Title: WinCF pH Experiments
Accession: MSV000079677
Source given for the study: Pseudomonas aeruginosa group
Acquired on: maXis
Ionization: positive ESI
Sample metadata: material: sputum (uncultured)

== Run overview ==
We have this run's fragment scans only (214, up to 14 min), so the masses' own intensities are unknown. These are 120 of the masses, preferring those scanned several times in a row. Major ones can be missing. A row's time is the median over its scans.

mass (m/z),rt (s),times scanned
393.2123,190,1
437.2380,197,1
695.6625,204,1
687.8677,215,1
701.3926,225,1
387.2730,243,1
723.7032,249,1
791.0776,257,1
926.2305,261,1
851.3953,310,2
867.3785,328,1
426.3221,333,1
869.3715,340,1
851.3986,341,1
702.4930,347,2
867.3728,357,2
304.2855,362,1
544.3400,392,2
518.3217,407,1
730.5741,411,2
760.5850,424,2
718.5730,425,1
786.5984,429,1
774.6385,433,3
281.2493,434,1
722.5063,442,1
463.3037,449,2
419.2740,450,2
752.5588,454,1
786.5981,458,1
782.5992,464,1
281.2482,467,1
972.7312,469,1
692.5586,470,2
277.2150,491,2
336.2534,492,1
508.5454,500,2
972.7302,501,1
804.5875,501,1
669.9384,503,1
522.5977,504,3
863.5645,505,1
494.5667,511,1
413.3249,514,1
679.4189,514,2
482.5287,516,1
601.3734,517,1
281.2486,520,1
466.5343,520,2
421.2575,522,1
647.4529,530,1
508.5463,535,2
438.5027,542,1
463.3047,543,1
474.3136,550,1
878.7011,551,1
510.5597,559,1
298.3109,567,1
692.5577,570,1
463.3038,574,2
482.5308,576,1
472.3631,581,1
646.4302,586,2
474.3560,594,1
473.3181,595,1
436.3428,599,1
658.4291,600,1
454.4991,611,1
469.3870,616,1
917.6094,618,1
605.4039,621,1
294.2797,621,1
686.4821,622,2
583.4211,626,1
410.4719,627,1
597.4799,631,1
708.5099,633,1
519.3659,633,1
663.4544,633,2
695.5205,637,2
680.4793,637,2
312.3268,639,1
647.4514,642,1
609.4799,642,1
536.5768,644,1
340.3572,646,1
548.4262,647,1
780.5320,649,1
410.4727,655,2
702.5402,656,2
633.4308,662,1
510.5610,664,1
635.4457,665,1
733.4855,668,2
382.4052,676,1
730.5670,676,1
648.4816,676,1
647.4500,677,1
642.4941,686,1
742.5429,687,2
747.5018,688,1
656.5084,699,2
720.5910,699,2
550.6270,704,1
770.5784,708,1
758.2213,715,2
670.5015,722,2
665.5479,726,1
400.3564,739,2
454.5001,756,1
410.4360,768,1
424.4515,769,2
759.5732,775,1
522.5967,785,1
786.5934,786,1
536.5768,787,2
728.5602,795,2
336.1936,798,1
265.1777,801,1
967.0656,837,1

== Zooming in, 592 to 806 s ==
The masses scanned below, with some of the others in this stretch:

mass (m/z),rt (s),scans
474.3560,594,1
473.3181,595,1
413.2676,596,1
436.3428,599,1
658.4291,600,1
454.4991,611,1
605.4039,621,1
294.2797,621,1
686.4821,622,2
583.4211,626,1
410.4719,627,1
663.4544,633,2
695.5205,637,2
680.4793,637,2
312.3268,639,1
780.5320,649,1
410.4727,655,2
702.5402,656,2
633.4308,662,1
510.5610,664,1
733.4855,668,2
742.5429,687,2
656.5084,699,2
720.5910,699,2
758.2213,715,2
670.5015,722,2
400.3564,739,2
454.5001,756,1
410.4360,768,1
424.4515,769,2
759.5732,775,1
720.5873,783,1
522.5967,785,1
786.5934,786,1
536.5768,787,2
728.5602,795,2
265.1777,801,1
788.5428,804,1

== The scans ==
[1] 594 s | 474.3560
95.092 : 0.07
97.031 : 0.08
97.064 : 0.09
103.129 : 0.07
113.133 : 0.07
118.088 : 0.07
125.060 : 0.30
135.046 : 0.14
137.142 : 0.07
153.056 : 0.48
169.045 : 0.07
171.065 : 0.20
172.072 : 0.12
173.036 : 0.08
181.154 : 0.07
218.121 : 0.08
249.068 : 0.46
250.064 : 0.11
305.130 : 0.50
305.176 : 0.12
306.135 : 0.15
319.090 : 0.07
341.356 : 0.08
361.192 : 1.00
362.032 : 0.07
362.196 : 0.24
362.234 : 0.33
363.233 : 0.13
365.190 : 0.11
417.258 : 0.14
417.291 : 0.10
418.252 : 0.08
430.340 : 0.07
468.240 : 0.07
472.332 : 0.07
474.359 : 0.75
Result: Fragments with one fitting formula: 125.060 C7H9O2+, 113.133 C8H17+. Formula: undetermined. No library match.

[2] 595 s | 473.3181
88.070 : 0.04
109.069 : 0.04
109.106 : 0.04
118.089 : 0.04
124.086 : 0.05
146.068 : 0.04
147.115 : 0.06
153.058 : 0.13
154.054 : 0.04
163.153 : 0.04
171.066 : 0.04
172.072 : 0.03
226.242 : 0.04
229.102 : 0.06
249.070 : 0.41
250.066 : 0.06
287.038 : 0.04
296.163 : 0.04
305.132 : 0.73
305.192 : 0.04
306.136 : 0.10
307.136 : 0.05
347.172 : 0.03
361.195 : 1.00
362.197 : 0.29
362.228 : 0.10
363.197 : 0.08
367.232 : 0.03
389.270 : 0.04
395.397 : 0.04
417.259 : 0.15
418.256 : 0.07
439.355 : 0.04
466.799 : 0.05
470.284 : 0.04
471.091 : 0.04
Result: Likely formula C29H45O3P ([M+H]+, ion C29H46O3P+). Likely class: Benzene and substituted derivatives.
Candidates for C29H45O3P [M+H]+, with the chance of each:
  25% CC(C)(C)c1ccc(OP(C)(=O)Oc2ccc(C(C)(C)C)cc2C(C)(C)C)c(C(C)(C)C)c1
  14% bis(2,4-ditert-butylphenyl) methyl phosphite, COP(Oc1ccc(C(C)(C)C)cc1C(C)(C)C)Oc1ccc(C(C)(C)C)cc1C(C)(C)C
  11% Cc1cc(C(C)(C)C)c(OP(O)Oc2ccc(C(C)(C)C)cc2C(C)(C)C)c(C(C)(C)C)c1
  50% something else
Fragment ions:
  229.102 = C18H13+
  305.132 = C17H22O3P+
  361.195 = C21H30O3P+

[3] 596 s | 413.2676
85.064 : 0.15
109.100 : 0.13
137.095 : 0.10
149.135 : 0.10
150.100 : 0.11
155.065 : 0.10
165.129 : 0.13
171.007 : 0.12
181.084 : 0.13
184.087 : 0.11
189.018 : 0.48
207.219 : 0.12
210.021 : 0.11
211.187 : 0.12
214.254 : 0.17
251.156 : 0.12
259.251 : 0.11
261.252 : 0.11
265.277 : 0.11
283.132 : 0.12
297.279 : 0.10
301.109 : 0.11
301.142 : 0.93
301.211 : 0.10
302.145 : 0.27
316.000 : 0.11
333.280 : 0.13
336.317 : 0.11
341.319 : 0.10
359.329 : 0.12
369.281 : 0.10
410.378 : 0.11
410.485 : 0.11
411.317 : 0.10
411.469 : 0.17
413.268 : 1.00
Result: [M+Na]+ of C24H38O4; a weak lead is Diisooctyl phthalate, CC(C)CCCCCOC(=O)c1ccccc1C(=O)OCCCCCC(C)C or something close to it.

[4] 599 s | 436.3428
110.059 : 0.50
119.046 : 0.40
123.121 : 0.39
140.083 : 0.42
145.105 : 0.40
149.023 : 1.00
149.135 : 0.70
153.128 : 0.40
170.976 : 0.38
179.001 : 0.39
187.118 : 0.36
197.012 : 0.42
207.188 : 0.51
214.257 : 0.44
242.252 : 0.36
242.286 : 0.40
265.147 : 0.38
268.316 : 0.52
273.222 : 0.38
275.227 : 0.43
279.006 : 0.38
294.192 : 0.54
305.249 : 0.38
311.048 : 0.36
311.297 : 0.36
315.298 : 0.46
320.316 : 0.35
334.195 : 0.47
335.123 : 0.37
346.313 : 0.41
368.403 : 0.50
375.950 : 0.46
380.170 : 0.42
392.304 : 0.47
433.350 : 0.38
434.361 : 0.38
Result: Tentative composition C26H46NO4+. Much of the strong signal is not assigned to this ion.

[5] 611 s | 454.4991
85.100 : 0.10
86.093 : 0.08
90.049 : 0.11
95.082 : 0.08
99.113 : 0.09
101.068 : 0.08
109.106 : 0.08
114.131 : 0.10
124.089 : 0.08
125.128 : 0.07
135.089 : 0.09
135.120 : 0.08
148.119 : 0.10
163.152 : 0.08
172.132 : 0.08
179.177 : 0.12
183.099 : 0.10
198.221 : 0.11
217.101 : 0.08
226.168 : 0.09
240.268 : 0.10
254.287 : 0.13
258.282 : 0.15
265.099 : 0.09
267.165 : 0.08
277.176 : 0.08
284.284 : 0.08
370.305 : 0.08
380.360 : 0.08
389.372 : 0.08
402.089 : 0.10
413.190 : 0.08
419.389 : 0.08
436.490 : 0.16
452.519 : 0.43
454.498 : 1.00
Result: Tentative composition C30H64NO+. A better scan would help confirm this.

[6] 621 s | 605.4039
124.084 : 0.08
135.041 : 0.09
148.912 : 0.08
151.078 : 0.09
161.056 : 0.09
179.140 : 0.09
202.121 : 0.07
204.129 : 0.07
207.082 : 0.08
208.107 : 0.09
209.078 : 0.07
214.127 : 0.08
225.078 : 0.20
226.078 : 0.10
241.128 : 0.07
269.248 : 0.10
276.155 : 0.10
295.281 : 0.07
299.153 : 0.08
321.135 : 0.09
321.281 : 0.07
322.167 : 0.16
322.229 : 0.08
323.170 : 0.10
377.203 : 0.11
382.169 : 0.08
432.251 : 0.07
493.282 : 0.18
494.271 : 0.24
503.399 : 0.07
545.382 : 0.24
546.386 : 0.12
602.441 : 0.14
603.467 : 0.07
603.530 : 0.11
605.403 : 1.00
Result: Tentative composition C33H58NaO8+. Another ion of the same compound would help confirm this.

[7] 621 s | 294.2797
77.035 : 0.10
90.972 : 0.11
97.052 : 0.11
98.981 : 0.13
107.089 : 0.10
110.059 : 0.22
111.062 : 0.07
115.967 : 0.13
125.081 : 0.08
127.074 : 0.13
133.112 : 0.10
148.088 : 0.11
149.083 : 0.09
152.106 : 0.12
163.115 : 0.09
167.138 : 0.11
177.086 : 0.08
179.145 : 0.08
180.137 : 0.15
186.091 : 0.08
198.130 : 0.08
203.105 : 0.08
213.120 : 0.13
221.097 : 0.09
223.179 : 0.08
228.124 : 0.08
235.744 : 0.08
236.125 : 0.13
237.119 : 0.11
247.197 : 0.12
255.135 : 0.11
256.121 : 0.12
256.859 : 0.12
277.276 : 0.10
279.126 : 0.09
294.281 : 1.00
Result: Tentative composition C19H36NO+.

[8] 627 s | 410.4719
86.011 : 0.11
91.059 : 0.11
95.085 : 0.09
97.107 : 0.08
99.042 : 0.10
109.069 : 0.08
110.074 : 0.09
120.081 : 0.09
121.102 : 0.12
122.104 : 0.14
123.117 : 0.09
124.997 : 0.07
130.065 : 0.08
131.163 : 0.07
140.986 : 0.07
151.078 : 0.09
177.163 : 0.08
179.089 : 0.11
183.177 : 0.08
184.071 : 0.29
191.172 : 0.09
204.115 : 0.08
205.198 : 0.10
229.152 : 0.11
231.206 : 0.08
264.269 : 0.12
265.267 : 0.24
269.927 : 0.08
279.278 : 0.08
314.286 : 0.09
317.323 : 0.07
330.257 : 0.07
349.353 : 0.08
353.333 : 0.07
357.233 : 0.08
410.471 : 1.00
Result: Fragments with one fitting formula: 130.065 C9H8N+, 123.117 C9H15+, 121.102 C9H13+, 120.081 C8H10N+, 95.085 C7H11+. Formula: undetermined. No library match.

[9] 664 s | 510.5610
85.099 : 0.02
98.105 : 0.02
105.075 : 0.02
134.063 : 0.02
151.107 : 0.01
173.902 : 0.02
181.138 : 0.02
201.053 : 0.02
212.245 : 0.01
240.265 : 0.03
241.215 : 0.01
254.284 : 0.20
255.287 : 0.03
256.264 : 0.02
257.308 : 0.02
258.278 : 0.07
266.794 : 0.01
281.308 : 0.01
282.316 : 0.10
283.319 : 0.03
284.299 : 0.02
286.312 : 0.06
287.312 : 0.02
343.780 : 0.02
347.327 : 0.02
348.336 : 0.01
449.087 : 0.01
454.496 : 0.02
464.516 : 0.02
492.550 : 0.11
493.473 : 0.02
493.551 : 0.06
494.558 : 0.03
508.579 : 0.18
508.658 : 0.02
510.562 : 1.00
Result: The ion is C34H72NO+.
Candidates for C34H71NO [M+H]+, with the chance of each:
  15% N-hexadecyl-N-octadecylhydroxylamine, CCCCCCCCCCCCCCCCCCN(O)CCCCCCCCCCCCCCCC
  6% N,N-di(heptadecyl)hydroxylamine, CCCCCCCCCCCCCCCCCN(O)CCCCCCCCCCCCCCCCC
  5% 1-(octadecylamino)hexadecan-2-ol, CCCCCCCCCCCCCCCCCCNCC(O)CCCCCCCCCCCCCC
  74% something else
Fragment ions:
  254.284 = C17H36N+
  256.264 = C16H34NO+
  258.278 = C16H36NO+
  282.316 = C19H40N+
  286.312 = C18H40NO+
  454.496 = C30H64NO+ loss of C4H8
  464.516 = C32H66N+ loss of C2H6O
  492.550 = C34H70N+ loss of H2O
  510.562 = precursor

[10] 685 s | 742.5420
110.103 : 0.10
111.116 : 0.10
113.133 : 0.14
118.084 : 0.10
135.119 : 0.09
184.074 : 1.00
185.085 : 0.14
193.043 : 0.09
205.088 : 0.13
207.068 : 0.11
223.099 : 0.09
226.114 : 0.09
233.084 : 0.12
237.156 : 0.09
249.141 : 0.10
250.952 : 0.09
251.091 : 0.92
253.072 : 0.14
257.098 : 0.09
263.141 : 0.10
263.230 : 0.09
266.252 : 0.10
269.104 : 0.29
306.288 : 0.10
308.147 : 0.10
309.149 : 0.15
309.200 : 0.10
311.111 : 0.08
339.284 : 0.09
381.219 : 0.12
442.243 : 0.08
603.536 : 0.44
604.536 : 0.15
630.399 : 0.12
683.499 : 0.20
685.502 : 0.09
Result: The ion is best explained as C41H77NO8P+.
Fragment ions:
  111.116 = C8H15+
  113.133 = C8H17+
  184.074 = C5H15NO4P+
  205.088 = C15H11N+•
  207.068 = C14H9NO+•
  233.084 = C16H11NO+•
  251.091 = C13H15O5+
  263.141 = C12H24O4P+
  269.104 = C16H15NO3+•
  309.149 = C20H21O3+
  603.536 = C39H71O4+
  683.499 = C39H72O7P+ loss of C2H5NO

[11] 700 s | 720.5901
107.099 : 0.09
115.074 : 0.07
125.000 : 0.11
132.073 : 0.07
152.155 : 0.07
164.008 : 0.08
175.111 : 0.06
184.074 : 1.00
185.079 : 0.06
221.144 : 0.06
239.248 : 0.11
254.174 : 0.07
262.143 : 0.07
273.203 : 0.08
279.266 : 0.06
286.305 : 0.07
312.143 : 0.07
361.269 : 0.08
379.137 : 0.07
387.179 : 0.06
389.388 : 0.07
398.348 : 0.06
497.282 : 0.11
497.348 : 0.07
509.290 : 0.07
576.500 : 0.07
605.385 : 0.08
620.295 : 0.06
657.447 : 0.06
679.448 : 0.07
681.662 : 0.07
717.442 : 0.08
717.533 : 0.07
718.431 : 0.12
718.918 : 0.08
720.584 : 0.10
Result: Level 3: PC O-32:0 | C40H82NO7P | [M+H]+.
Fragment ions:
  125.000 = C2H6O4P+
  175.111 = C12H15O+
  254.174 = C14H24NO3+
  262.143 = C15H20NO3+
  720.584 = precursor

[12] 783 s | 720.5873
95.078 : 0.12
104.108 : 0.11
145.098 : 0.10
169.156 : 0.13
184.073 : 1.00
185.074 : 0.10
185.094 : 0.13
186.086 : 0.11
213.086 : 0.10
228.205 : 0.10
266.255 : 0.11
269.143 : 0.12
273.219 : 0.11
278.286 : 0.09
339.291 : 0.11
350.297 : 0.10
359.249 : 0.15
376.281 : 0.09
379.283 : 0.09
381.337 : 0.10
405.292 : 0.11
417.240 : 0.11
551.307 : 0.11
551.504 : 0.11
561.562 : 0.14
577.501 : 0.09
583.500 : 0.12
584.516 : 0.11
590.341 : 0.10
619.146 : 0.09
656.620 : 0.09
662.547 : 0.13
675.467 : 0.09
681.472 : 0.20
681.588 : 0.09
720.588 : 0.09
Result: [M+H]+ of PC O-32:0, C40H82NO7P (rule-based lipid annotation).
Fragment ions:
  184.073 = C5H15NO4P+
  185.094 = C6H18O4P+
  278.286 = C19H36N+
  339.291 = C21H39O3+
  379.283 = C23H39O4+
  381.337 = C24H45O3+
  551.504 = C35H67O4+
  561.562 = C38H73O2+
  584.516 = C35H71NO3P+
  662.547 = C37H77NO6P+ loss of C3H6O
  720.588 = precursor

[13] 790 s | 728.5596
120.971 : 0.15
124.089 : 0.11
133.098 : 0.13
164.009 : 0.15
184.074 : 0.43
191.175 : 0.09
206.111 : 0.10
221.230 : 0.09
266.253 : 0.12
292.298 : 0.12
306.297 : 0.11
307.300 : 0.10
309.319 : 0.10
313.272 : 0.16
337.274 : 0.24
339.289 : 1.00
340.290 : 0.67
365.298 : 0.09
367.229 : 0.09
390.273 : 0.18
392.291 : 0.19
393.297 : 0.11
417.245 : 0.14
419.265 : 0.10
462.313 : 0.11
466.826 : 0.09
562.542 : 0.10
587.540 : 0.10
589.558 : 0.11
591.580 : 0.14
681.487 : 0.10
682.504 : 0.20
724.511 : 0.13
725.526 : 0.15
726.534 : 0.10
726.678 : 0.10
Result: The ion is C41H79NO7P+. Likely class: Glycerophospholipids.
Fragment ions:
  184.074 = C5H15NO4P+
  292.298 = C20H38N+
  307.300 = C21H39O+
  313.272 = C19H37O3+
  337.274 = C21H37O3+
  339.289 = C21H39O3+
  390.273 = C24H38O4+•
  392.291 = C20H43NO4P+
  393.297 = C24H41O4+
  587.540 = C39H71O3+
  589.558 = C39H73O3+

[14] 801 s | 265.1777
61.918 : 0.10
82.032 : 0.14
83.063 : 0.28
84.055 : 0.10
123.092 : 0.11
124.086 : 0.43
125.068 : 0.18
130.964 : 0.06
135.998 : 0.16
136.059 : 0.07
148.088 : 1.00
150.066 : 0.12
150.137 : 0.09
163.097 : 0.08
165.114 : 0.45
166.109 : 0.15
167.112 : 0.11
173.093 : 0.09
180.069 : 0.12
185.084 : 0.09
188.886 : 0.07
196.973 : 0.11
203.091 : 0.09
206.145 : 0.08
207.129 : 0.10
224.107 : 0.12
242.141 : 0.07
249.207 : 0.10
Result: Fragments with one fitting formula: 124.086 C6H10N3+. Formula: undetermined. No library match.

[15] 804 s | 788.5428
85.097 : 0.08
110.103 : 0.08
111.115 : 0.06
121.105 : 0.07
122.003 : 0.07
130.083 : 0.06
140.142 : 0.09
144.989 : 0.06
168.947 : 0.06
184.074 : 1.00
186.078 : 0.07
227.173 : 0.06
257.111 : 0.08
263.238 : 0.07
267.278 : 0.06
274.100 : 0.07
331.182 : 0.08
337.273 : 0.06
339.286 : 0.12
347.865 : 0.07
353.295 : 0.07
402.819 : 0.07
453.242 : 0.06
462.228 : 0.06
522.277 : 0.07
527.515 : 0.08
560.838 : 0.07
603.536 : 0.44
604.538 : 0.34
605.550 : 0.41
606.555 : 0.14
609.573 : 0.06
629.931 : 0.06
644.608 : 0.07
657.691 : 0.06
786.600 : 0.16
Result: [M+H]+ of PS 36:2, C42H78NO10P (rule-based lipid annotation).
Fragment ions:
  144.989 = CH6O6P+
  263.238 = C18H31O+
  337.273 = C21H37O3+
  527.515 = C37H67O+
  603.536 = C39H71O4+
  604.538 = C35H75NO4P+
  605.550 = C39H73O4+

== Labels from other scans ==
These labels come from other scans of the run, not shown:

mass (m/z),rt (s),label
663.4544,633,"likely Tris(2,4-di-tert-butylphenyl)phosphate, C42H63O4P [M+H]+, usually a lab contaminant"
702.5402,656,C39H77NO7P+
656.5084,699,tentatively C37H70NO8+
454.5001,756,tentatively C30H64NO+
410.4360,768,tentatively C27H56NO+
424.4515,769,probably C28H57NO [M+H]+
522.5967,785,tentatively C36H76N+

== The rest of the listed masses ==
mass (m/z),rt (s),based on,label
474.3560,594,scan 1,unassigned
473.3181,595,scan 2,probably C29H45O3P [M+H]+
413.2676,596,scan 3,"tentatively Diisooctyl phthalate or an isomer, C24H38O4 [M+Na]+, usually a lab contaminant"
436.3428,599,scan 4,tentatively C26H46NO4+ (the spectrum may be mixed)
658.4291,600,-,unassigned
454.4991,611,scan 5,tentatively C30H64NO+
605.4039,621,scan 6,tentatively C33H58NaO8+
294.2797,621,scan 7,tentatively C19H36NO+
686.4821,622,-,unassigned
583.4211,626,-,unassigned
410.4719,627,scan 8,unassigned
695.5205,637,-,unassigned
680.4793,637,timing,"probably [M+NH4]+ of the molecule that gives 663.4544 (likely Tris(2,4-di-tert-butylphenyl)phosphate), usually a lab contaminant"
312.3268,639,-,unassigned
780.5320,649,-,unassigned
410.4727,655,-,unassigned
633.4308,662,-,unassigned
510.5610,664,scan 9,C34H72NO+
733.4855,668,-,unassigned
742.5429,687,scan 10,C41H77NO8P+
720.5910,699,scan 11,"PC O-32:0, C40H82NO7P [M+H]+"
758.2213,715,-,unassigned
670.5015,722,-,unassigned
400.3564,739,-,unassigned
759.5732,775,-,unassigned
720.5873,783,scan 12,"PC O-32:0, C40H82NO7P [M+H]+"
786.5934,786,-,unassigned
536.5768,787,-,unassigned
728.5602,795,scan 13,C41H79NO7P+
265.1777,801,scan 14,unassigned
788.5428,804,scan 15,"PS 36:2, C42H78NO10P [M+H]+"

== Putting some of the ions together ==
- At 633 s, 2 masses probably come from one molecule, likely Tris(2,4-di-tert-butylphenyl)phosphate (C42H63O4P), usually a lab contaminant: 663.4544 [M+H]+ and 680.4793 [M+NH4]+.